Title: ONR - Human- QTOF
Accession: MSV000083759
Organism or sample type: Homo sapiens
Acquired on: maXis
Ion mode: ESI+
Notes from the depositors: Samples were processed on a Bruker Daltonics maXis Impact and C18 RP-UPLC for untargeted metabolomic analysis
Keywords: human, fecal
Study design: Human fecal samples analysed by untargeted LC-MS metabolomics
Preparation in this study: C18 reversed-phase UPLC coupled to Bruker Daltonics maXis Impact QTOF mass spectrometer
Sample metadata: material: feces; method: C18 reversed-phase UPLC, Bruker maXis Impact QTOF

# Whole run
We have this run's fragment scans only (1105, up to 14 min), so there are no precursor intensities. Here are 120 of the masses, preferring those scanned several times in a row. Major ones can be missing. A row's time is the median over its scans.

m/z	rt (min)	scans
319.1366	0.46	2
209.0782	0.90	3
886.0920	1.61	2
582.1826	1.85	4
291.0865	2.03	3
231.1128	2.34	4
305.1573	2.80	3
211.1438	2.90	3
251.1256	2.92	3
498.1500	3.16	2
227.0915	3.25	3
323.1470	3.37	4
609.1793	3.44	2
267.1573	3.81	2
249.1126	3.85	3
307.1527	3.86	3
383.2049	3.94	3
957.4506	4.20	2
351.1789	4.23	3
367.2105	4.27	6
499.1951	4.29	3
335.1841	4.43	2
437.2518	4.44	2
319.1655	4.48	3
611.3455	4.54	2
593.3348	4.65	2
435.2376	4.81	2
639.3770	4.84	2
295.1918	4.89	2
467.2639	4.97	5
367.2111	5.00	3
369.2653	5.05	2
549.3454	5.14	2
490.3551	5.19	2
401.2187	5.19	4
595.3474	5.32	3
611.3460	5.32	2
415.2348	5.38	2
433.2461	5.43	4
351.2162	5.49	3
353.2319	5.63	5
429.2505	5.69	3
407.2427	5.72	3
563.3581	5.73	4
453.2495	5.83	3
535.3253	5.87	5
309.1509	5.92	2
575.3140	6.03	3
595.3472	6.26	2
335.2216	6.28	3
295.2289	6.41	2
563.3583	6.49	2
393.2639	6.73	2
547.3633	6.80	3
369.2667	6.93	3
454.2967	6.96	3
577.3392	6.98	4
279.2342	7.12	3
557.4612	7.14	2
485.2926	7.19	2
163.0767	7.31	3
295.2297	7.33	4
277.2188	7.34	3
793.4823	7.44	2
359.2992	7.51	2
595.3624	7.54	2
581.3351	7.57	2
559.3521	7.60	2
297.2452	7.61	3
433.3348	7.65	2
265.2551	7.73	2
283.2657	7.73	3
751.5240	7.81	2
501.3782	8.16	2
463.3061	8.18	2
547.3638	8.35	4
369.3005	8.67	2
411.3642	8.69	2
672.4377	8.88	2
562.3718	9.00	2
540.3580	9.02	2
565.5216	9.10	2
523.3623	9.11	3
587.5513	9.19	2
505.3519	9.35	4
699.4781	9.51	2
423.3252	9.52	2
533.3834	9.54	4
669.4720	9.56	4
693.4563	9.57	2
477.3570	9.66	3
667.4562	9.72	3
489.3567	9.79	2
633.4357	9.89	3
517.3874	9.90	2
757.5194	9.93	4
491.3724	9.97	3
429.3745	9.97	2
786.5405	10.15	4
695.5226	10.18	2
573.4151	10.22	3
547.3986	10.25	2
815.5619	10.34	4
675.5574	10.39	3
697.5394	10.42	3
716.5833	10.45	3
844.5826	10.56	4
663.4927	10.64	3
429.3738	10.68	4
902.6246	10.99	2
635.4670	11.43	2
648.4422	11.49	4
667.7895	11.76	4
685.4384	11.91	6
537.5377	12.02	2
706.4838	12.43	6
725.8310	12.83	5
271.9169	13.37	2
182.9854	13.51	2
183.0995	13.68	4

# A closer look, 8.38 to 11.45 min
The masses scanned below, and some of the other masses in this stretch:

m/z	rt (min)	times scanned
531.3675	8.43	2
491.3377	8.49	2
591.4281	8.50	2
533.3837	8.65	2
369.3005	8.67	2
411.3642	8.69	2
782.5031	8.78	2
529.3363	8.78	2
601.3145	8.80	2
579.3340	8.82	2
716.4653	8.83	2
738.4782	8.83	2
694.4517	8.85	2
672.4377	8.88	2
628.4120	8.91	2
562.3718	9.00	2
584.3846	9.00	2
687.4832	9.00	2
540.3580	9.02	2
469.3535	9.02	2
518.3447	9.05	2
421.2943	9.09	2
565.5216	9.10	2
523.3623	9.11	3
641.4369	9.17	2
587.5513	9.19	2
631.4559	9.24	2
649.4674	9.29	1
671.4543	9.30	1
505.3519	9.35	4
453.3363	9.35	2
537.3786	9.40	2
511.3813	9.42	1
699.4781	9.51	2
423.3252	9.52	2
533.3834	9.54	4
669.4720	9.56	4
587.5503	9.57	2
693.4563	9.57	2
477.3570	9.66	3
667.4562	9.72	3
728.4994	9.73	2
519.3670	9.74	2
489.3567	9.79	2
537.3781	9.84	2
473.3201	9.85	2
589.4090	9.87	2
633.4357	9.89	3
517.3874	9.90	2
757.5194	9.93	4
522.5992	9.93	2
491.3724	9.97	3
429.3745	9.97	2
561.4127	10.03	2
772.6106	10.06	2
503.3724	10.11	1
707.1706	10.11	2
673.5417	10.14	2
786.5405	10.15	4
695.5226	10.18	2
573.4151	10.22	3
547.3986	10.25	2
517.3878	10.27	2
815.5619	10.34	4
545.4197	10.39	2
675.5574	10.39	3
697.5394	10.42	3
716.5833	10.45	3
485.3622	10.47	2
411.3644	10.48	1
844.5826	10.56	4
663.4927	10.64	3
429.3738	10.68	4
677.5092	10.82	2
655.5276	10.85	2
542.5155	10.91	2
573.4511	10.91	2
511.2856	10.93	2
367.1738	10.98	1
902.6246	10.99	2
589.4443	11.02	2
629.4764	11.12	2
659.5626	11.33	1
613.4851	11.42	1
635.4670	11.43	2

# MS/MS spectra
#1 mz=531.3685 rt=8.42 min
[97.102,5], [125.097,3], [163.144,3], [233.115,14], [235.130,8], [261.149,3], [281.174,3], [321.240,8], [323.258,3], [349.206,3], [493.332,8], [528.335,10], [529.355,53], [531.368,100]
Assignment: Tentative composition C30H52NaO6+.

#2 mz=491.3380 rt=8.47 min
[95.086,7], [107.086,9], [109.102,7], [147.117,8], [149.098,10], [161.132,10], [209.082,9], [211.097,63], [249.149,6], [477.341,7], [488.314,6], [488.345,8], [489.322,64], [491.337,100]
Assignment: Tentative composition C27H48NaO6+. This scan alone may not settle the call.
Annotated peaks: 95.086 C7H11+; 107.086 C8H11+; 109.102 C8H13+; 147.117 C11H15+; 149.098 C10H13O+; 209.082 C11H13O4+; 491.337 C27H48NaO6+ precursor

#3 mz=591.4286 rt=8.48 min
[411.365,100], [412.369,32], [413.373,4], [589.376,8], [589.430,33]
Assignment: Tentative composition C35H59O7+.
Chance of each structure for C35H58O7 [M+H]+: CCC(CCC(C)C1CCC2C3C(=O)C=C4CC(OC5OC(CO)C(O)C(O)C5O)CCC4(C)C3CCC12C)C(C)C 47%; not listed 53%
Annotated peaks: 411.365 C29H47O+

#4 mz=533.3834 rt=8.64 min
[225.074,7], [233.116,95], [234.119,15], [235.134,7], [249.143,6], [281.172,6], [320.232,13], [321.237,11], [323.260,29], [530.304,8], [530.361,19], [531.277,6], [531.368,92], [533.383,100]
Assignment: Tentative composition C30H54NaO6+.

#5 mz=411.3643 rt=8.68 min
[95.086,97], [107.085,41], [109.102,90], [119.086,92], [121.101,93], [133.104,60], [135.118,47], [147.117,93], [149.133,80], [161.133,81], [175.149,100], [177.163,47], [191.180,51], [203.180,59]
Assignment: Likely formula C29H46O ([M+H]+, ion C29H47O+).
Chance of each structure for C29H46O [M+H]+: CC1(C)CCC2CCC3(C)C(=CCC4C5(C)CCC(=O)C(C)(C)C5CCC43C)C2C1 29%; CC1CCC2(C)CCC3(C)C(=CCC4C5(C)CCC(=O)C(C)C5CCC43C)C2C1C 3%; not listed 68%
Annotated peaks: 95.086 C7H11+; 107.085 C8H11+; 109.102 C8H13+; 119.086 C9H11+; 121.101 C9H13+; 135.118 C10H15+; 147.117 C11H15+; 149.133 C11H17+; 161.133 C12H17+; 175.149 C13H19+; 177.163 C13H21+; 191.180 C14H23+; 203.180 C15H23+

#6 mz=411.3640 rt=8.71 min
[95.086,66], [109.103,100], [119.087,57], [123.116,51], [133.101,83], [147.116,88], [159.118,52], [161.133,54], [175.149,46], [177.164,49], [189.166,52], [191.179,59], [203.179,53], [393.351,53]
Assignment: The ion is C29H47O+. Likely class: Prenol lipids.
Annotated peaks: 95.086 C7H11+; 109.103 C8H13+; 119.087 C9H11+; 123.116 C9H15+; 133.101 C10H13+; 147.116 C11H15+; 159.118 C12H15+; 161.133 C12H17+; 175.149 C13H19+; 177.164 C13H21+; 189.166 C14H21+; 191.179 C14H23+; 203.179 C15H23+; 393.351 C29H45+ (H2O lost)

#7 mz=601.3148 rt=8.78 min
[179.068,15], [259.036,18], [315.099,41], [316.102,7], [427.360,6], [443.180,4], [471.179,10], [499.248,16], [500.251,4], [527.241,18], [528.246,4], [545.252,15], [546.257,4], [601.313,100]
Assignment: Likely formula C28H51O10P ([M+Na]+, ion C28H51NaO10P+).
Annotated peaks: 179.068 C8H12NaO3+; 427.360 C27H48NaO2+; 443.180 C19H33NaO8P+; 471.179 C20H33NaO9P+; 527.241 C24H41NaO9P+ (C4H10O lost); 545.252 C24H43NaO10P+ (C4H8 lost); 601.313 C28H51NaO10P+ precursor

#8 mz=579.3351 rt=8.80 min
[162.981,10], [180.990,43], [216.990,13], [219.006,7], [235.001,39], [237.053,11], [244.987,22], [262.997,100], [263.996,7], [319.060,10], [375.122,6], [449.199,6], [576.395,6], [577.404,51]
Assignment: Comes out with scan 7, and the two masses fit one molecule, C28H51O10P, as [M+Na]+ there and [M+H]+ here. That would make the ion C28H52O10P+.
Annotated peaks: 162.981 C4H4O5P+; 180.990 C4H6O6P+; 216.990 C7H6O6P+; 219.006 C7H8O6P+; 244.987 C8H6O7P+; 449.199 C20H34O9P+

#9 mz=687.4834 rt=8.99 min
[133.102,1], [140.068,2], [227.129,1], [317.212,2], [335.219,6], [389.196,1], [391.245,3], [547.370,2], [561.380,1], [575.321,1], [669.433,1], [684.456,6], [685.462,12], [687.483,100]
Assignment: Low-mass fragments fit 133.102 C10H13+.

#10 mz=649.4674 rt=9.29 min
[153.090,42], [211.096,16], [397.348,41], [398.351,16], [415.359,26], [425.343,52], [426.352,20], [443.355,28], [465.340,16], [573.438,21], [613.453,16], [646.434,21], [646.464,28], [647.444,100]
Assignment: Unassigned.

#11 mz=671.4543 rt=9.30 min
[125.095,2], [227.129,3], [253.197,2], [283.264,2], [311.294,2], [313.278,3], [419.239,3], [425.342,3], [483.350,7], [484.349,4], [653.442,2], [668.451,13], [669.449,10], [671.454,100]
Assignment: Neutral losses: H2O to 653.442.

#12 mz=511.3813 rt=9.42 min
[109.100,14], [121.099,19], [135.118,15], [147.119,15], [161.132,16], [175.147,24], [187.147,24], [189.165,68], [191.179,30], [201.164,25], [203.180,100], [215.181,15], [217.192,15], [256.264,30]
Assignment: The ion is C33H51O4+.
Annotated peaks: 109.100 C8H13+; 135.118 C10H15+; 147.119 C11H15+; 161.132 C12H17+; 175.147 C13H19+; 187.147 C14H19+; 189.165 C14H21+; 191.179 C14H23+; 201.164 C15H21+; 203.180 C15H23+; 215.181 C16H23+

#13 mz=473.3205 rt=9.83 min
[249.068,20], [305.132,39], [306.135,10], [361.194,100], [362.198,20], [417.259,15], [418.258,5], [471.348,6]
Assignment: Likely formula C29H45O3P ([M+H]+, ion C29H46O3P+).
Chance of each structure for C29H45O3P [M+H]+: CC(C)(C)c1ccc(OP(C)(=O)Oc2ccc(C(C)(C)C)cc2C(C)(C)C)c(C(C)(C)C)c1 25%; bis(2,4-ditert-butylphenyl) methyl phosphite, COP(Oc1ccc(C(C)(C)C)cc1C(C)(C)C)Oc1ccc(C(C)(C)C)cc1C(C)(C)C 14%; Cc1cc(C(C)(C)C)c(OP(O)Oc2ccc(C(C)(C)C)cc2C(C)(C)C)c(C(C)(C)C)c1 11%; not listed 50%
Annotated peaks: 305.132 C17H22O3P+; 361.194 C21H30O3P+; 417.259 C25H38O3P+ (C4H8 lost)

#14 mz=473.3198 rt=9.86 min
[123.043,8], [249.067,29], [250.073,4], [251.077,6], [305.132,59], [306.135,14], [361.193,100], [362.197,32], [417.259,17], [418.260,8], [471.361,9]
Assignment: Likely formula C29H45O3P ([M+H]+, ion C29H46O3P+).
Chance of each structure for C29H45O3P [M+H]+: CC(C)(C)c1ccc(OP(C)(=O)Oc2ccc(C(C)(C)C)cc2C(C)(C)C)c(C(C)(C)C)c1 25%; bis(2,4-ditert-butylphenyl) methyl phosphite, COP(Oc1ccc(C(C)(C)C)cc1C(C)(C)C)Oc1ccc(C(C)(C)C)cc1C(C)(C)C 14%; Cc1cc(C(C)(C)C)c(OP(O)Oc2ccc(C(C)(C)C)cc2C(C)(C)C)c(C(C)(C)C)c1 11%; not listed 50%
Annotated peaks: 249.067 C13H14O3P+; 305.132 C17H22O3P+; 361.193 C21H30O3P+; 417.259 C25H38O3P+ (C4H8 lost)

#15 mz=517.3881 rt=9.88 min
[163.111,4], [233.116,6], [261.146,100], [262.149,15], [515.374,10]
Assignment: Likely formula C30H54O5 ([M+Na]+, ion C30H54NaO5+).
Annotated peaks: 261.146 C14H22NaO3+

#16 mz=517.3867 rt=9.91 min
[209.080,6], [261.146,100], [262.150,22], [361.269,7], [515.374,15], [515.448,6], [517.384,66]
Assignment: Likely formula C30H54O5 ([M+Na]+, ion C30H54NaO5+).
Annotated peaks: 261.146 C14H22NaO3+; 361.269 C21H38NaO3+; 517.384 C30H54NaO5+ precursor

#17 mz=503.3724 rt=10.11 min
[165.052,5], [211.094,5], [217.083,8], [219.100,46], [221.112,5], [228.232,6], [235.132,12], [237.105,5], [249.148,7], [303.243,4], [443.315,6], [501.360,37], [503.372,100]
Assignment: Formula candidates: C26H51N2O7+, score 0.19.

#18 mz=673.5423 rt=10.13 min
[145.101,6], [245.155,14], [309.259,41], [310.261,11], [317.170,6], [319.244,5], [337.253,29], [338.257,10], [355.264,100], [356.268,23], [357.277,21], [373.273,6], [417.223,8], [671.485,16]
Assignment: Likely formula C42H72O6 ([M+H]+, ion C42H73O6+).
Chance of each structure for C42H72O6 [M+H]+: CCCCCCC(O)CCCCCCCCCCC(=O)OC1CCC2(C)C(CCC3C2CC(=O)C2(C)C(C(C)CCC(=O)O)CCC32)C1 (in silico) 9%; CCCCCCCCC=CCCCCCCCC(=O)OC1CCC2(C)C(C1)CC(O)C1C2CC(O)C2(C)C(C(C)CCC(=O)O)CCC12 7%; not listed 84%
Annotated peaks: 145.101 C11H13+; 245.155 C16H21O2+; 309.259 C23H33+; 319.244 C24H31+; 337.253 C24H33O+; 355.264 C24H35O2+; 357.277 C24H37O2+; 373.273 C24H37O3+

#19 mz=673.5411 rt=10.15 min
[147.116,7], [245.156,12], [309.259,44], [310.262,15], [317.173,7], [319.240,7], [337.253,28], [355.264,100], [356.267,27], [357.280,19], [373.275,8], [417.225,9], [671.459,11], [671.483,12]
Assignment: Likely formula C42H72O6 ([M+H]+, ion C42H73O6+).
Chance of each structure for C42H72O6 [M+H]+: CCCCCCC(O)CCCCCCCCCCC(=O)OC1CCC2(C)C(CCC3C2CC(=O)C2(C)C(C(C)CCC(=O)O)CCC32)C1 (in silico) 9%; CCCCCCCCC=CCCCCCCCC(=O)OC1CCC2(C)C(C1)CC(O)C1C2CC(O)C2(C)C(C(C)CCC(=O)O)CCC12 7%; not listed 84%
Annotated peaks: 147.116 C11H15+; 245.156 C16H21O2+; 309.259 C23H33+; 317.173 C19H25O4+; 319.240 C24H31+; 337.253 C24H33O+; 355.264 C24H35O2+; 357.280 C24H37O2+; 373.275 C24H37O3+

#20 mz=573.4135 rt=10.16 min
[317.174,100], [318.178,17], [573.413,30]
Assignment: Likely formula C33H58O6 ([M+Na]+, ion C33H58NaO6+).
Annotated peaks: 317.174 C17H26NaO4+; 573.413 C33H58NaO6+ precursor

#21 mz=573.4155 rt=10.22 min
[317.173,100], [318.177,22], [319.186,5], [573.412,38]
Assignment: Likely formula C33H58O6 ([M+Na]+, ion C33H58NaO6+).
Annotated peaks: 317.173 C17H26NaO4+; 319.186 C17H28NaO4+; 573.412 C33H58NaO6+ precursor

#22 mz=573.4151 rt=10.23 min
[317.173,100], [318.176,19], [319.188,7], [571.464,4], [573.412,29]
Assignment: Likely formula C33H58O6 ([M+Na]+, ion C33H58NaO6+).
Annotated peaks: 317.173 C17H26NaO4+; 319.188 C17H28NaO4+; 573.412 C33H58NaO6+ precursor

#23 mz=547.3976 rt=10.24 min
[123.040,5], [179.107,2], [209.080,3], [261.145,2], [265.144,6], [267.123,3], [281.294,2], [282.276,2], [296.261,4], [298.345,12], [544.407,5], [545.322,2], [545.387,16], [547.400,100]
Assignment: Formula candidates: C28H55N2O8+, score 0.15.

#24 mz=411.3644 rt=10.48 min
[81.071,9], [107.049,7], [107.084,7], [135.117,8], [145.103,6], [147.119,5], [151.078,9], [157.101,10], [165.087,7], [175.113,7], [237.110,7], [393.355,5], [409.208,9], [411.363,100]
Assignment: Tentative composition C29H47O+.
Chance of each structure for C29H46O [M+H]+: 7-dehydroporiferasterol, CCC(C=CC(C)C1CCC2C3=CC=C4CC(O)CCC4(C)C3CCC21C)C(C)C 13%; CCC(C=CC(C)C1CCC2C3CC(=O)C45CC4CCC5(C)C3CCC12C)C(C)C 7%; CCC(C=CC(C)C1CCC2C3=CCC4=CC(O)CCC4(C)C3CCC21C)C(C)C 6%; Stigmasta-3,5-dien-7-one, CCC(CCC(C)C1CCC2C3C(=O)C=C4C=CCCC4(C)C3CCC12C)C(C)C 5%; not listed 69%
Annotated peaks: 81.071 C6H9+; 107.049 C7H7O+; 107.084 C8H11+; 135.117 C10H15+; 145.103 C11H13+; 147.119 C11H15+; 157.101 C12H13+; 175.113 C12H15O+; 393.355 C29H45+ (H2O lost); 411.363 C29H47O+ precursor

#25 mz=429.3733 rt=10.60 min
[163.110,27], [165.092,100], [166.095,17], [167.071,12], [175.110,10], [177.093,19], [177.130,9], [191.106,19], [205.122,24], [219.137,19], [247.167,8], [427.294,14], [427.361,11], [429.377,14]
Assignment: The ion is C29H49O2+.
Chance of each structure for C29H48O2 [M+H]+: Cc1c(C)c2c(c(C)c1O)CCC(C)(C=CCC(C)CCCC(C)CCCC(C)C)O2 26%; not listed 74%
Annotated peaks: 165.092 C10H13O2+; 177.093 C11H13O2+; 177.130 C12H17O+; 191.106 C12H15O2+; 205.122 C13H17O2+; 219.137 C14H19O2+; 429.377 C29H49O2+ precursor

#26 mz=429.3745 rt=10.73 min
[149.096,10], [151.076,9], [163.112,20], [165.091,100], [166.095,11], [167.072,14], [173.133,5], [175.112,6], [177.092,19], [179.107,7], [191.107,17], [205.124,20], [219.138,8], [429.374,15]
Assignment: The ion is C29H49O2+.
Chance of each structure: Cc1c(C)c2c(c(C)c1O)C=CC(C)(CCCC(C)CCCC(C)CCCC(C)C)O2 as [M+H]+ 12%; Tocopherylquinone, CC1=C(C)C(=O)C(CCC(C)(O)CCCC(C)CCCC(C)CCCC(C)C)=C(C)C1=O as [M+H-H2O]+ 9%; Cc1c(C)c2c(c(C)c1O)CCC(C)(CCCC(C)CCCC(C)CCCC(C)(C)O)O2 as [M+H-H2O]+ 4%; 13-hydroxy-alpha-tocopherol, Cc1c(C)c2c(c(C)c1O)CCC(C)(CCCC(C)CCCC(C)CCCC(C)CO)O2 as [M+H-H2O]+ 3%; not listed 72%
Annotated peaks: 149.096 C10H13O+; 151.076 C9H11O2+; 163.112 C11H15O+; 165.091 C10H13O2+; 173.133 C13H17+; 175.112 C12H15O+; 177.092 C11H13O2+; 179.107 C11H15O2+; 191.107 C12H15O2+; 205.124 C13H17O2+; 219.138 C14H19O2+; 429.374 C29H49O2+ precursor

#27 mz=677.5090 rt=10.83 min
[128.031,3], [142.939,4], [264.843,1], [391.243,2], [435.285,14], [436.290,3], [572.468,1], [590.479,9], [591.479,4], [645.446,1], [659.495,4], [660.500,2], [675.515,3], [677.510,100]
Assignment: Likely formula C37H70N2O7 ([M+Na]+, ion C37H70N2NaO7+). Likely class: Carboxylic acids and derivatives.
Chance of each structure for C37H70N2O7 [M+Na]+: CC(C)CCCCCCCCCCCC(=O)OC(CCCCCCCCCCCC(C)C)CC(=O)NCC(=O)NC(CO)C(=O)O 48%; NAGlySer 15:0/17:0, CCCCCCCCCCCCCCC(=O)OC(CCCCCCCC)CCCCCCCC(=O)NCC(=O)NC(CO)C(=O)O 7%; CCCC(C)CCCCCCCCCC(CC(=O)NCC(=O)NC(CO)C(=O)O)OC(=O)CCCCCCCCCCCC(C)C 5%; not listed 40%
Annotated peaks: 128.031 C3H7NNaO3+; 435.285 C22H40N2NaO5+; 659.495 C37H68N2NaO6+ (H2O lost); 677.510 C37H70N2NaO7+ precursor

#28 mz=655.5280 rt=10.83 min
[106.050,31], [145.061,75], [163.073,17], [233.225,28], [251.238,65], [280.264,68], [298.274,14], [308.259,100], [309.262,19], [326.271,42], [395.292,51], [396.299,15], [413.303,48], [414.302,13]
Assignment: Appears at about the same time as scan 27, and together they fit one molecule, C37H70N2O7, as [M+Na]+ there and [M+H]+ here. That would make the ion C37H71N2O7+.
Chance of each structure for C37H70N2O7 [M+H]+: CC(C)CCCCCCCCCCCC(=O)OC(CCCCCCCCCCCC(C)C)CC(=O)NCC(=O)NC(CO)C(=O)O 49%; NAGlySer 15:0/17:0, CCCCCCCCCCCCCCC(=O)OC(CCCCCCCC)CCCCCCCC(=O)NCC(=O)NC(CO)C(=O)O 5%; not listed 46%
Annotated peaks: 106.050 C3H8NO3+; 145.061 C5H9N2O3+; 163.073 C5H11N2O4+; 251.238 C17H31O+; 280.264 C18H34NO+; 298.274 C18H36NO2+; 308.259 C19H34NO2+; 326.271 C19H36NO3+; 395.292 C22H39N2O4+; 396.299 C19H42NO7+; 413.303 C22H41N2O5+

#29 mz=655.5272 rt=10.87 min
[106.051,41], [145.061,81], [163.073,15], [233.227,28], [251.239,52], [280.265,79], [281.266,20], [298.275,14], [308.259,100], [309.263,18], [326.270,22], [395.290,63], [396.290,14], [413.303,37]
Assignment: Elutes with scan 27, and together they fit one molecule, C37H70N2O7, as [M+Na]+ there and [M+H]+ here. That would make the ion C37H71N2O7+.
Chance of each structure for C37H70N2O7 [M+H]+: CC(C)CCCCCCCCCCCC(=O)OC(CCCCCCCCCCCC(C)C)CC(=O)NCC(=O)NC(CO)C(=O)O 49%; NAGlySer 15:0/17:0, CCCCCCCCCCCCCCC(=O)OC(CCCCCCCC)CCCCCCCC(=O)NCC(=O)NC(CO)C(=O)O 5%; not listed 46%
Annotated peaks: 106.051 C3H8NO3+; 145.061 C5H9N2O3+; 163.073 C5H11N2O4+; 233.227 C17H29+; 251.239 C17H31O+; 280.265 C18H34NO+; 298.275 C18H36NO2+; 308.259 C19H34NO2+; 326.270 C19H36NO3+; 395.290 C22H39N2O4+; 413.303 C22H41N2O5+

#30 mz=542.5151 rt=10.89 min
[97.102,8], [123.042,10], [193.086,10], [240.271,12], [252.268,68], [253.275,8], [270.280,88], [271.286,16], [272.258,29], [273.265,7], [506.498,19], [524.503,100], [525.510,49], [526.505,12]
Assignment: Likely formula C33H67NO4 ([M+H]+, ion C33H68NO4+). Likely class: Sphingolipids.
Annotated peaks: 97.102 C7H13+; 240.271 C16H34N+; 252.268 C17H34N+; 270.280 C17H36NO+; 272.258 C16H34NO2+; 506.498 C33H64NO2+ (2 H2O lost); 524.503 C33H66NO3+ (H2O lost)

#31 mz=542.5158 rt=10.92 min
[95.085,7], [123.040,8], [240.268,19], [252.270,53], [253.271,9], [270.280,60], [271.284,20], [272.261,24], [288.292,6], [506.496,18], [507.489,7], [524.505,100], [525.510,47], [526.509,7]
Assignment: Likely formula C33H67NO4 ([M+H]+, ion C33H68NO4+).
Annotated peaks: 95.085 C7H11+; 240.268 C16H34N+; 252.270 C17H34N+; 270.280 C17H36NO+; 272.261 C16H34NO2+; 288.292 C17H38NO2+; 506.496 C33H64NO2+ (2 H2O lost); 524.505 C33H66NO3+ (H2O lost)

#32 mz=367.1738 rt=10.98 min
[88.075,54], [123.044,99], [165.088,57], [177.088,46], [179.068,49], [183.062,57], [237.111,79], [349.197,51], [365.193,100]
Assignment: Tentative composition C17H28NaO7+. The call may need more than this one scan.
Annotated peaks: 165.088 C8H14NaO2+; 177.088 C9H14NaO2+; 179.068 C8H12NaO3+; 183.062 C7H12NaO4+

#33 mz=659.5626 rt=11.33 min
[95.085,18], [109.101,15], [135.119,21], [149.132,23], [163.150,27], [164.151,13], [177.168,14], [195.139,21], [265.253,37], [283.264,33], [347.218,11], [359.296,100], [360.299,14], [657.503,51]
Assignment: Likely formula C42H74O5 ([M+H]+, ion C42H75O5+).
Annotated peaks: 95.085 C7H11+; 109.101 C8H13+; 135.119 C10H15+; 149.132 C11H17+; 163.150 C12H19+; 195.139 C12H19O2+; 265.253 C18H33O+; 283.264 C18H35O2+; 359.296 C24H39O2+

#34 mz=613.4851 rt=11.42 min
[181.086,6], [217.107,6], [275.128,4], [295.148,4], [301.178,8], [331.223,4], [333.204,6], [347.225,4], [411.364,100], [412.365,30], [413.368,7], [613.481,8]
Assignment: Tentative composition C39H65O5+.
Annotated peaks: 181.086 C10H13O3+; 217.107 C10H17O5+; 275.128 C16H19O4+; 301.178 C19H25O3+; 333.204 C20H29O4+; 347.225 C21H31O4+; 411.364 C29H47O+; 613.481 C39H65O5+ precursor

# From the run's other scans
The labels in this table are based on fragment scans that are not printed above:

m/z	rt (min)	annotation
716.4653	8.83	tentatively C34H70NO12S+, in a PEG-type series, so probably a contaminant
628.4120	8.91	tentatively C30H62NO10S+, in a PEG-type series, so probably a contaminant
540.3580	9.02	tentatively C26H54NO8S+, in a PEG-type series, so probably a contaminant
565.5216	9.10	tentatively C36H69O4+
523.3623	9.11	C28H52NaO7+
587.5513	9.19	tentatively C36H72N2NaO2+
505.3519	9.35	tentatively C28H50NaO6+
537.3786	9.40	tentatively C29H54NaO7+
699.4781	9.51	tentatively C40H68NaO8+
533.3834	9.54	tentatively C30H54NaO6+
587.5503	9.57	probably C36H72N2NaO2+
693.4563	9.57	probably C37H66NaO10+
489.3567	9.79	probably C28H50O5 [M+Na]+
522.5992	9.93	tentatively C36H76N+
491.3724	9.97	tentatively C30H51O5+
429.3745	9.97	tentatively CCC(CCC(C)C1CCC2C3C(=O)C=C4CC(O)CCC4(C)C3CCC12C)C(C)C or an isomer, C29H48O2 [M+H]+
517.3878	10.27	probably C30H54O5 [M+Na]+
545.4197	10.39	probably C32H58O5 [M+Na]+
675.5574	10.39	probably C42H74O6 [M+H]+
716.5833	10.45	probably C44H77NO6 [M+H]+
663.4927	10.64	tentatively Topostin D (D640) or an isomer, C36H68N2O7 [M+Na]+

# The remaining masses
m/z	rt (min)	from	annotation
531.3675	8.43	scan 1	tentatively C30H52NaO6+
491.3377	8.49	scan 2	tentatively C27H48NaO6+
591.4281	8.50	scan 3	tentatively C35H59O7+
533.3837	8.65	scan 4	tentatively C30H54NaO6+
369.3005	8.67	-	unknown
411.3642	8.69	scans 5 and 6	probably C29H46O [M+H]+
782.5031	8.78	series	likely an ethoxylated polymer, one of a series with steps of C2H4O
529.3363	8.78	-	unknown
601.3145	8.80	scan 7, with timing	probably [M+Na]+ of the molecule that gives 579.3340 (C28H51O10P)
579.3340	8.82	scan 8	probably C28H51O10P [M+H]+
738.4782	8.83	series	likely an ethoxylated polymer, one of a series with steps of C2H4O
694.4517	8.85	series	likely an ethoxylated polymer, one of a series with steps of C2H4O
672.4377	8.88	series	likely an ethoxylated polymer, one of a series with steps of C2H4O
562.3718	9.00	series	likely an ethoxylated polymer, one of a series with steps of C2H4O
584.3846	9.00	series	likely an ethoxylated polymer, one of a series with steps of C2H4O
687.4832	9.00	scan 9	unknown
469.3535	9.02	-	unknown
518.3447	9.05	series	likely an ethoxylated polymer, one of a series with steps of C2H4O
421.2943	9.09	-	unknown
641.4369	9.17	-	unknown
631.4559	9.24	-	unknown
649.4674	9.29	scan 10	unknown
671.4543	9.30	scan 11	unknown
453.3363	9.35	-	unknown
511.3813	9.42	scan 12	C33H51O4+
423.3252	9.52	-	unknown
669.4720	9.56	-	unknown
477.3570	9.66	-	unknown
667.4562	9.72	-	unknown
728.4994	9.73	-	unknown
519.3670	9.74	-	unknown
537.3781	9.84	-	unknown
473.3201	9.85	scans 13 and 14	probably C29H45O3P [M+H]+
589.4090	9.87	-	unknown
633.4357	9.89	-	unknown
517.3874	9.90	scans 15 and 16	probably C30H54O5 [M+Na]+
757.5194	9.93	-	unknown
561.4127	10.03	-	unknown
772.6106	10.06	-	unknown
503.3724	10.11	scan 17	unknown
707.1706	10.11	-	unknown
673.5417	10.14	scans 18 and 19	probably C42H72O6 [M+H]+
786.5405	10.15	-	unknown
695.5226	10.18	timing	probably [M+Na]+ of the molecule that gives 673.5417 (C42H72O6)
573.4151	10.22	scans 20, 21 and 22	probably C33H58O6 [M+Na]+
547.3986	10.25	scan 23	unknown
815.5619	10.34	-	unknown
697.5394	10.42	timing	probably [M+Na]+ of the molecule that gives 675.5574 (C42H74O6)
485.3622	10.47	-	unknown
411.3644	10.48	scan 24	tentatively C29H47O+
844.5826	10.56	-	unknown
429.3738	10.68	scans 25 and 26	C29H49O2+
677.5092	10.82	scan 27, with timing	probably [M+Na]+ of the molecule that gives 655.5276 (C37H70N2O7)
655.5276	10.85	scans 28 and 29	probably C37H70N2O7 [M+H]+
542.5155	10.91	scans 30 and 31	probably C33H67NO4 [M+H]+
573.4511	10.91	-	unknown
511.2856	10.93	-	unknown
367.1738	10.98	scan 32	tentatively C17H28NaO7+
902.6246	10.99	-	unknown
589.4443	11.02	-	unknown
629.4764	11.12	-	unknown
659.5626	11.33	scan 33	probably C42H74O5 [M+H]+
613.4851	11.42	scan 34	tentatively C39H65O5+
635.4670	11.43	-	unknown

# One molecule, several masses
- At 8.82 min, 2 masses probably come from one molecule, C28H51O10P: 579.3340 [M+H]+ and 601.3145 [M+Na]+.
- At 10.14 min, 2 masses probably come from one molecule, C42H72O6: 673.5417 [M+H]+ and 695.5226 [M+Na]+.
- At 10.39 min, 2 masses probably come from one molecule, C42H74O6: 675.5574 [M+H]+ and 697.5394 [M+Na]+.
- At 10.85 min, 2 masses probably come from one molecule, C37H70N2O7: 655.5276 [M+H]+ and 677.5092 [M+Na]+.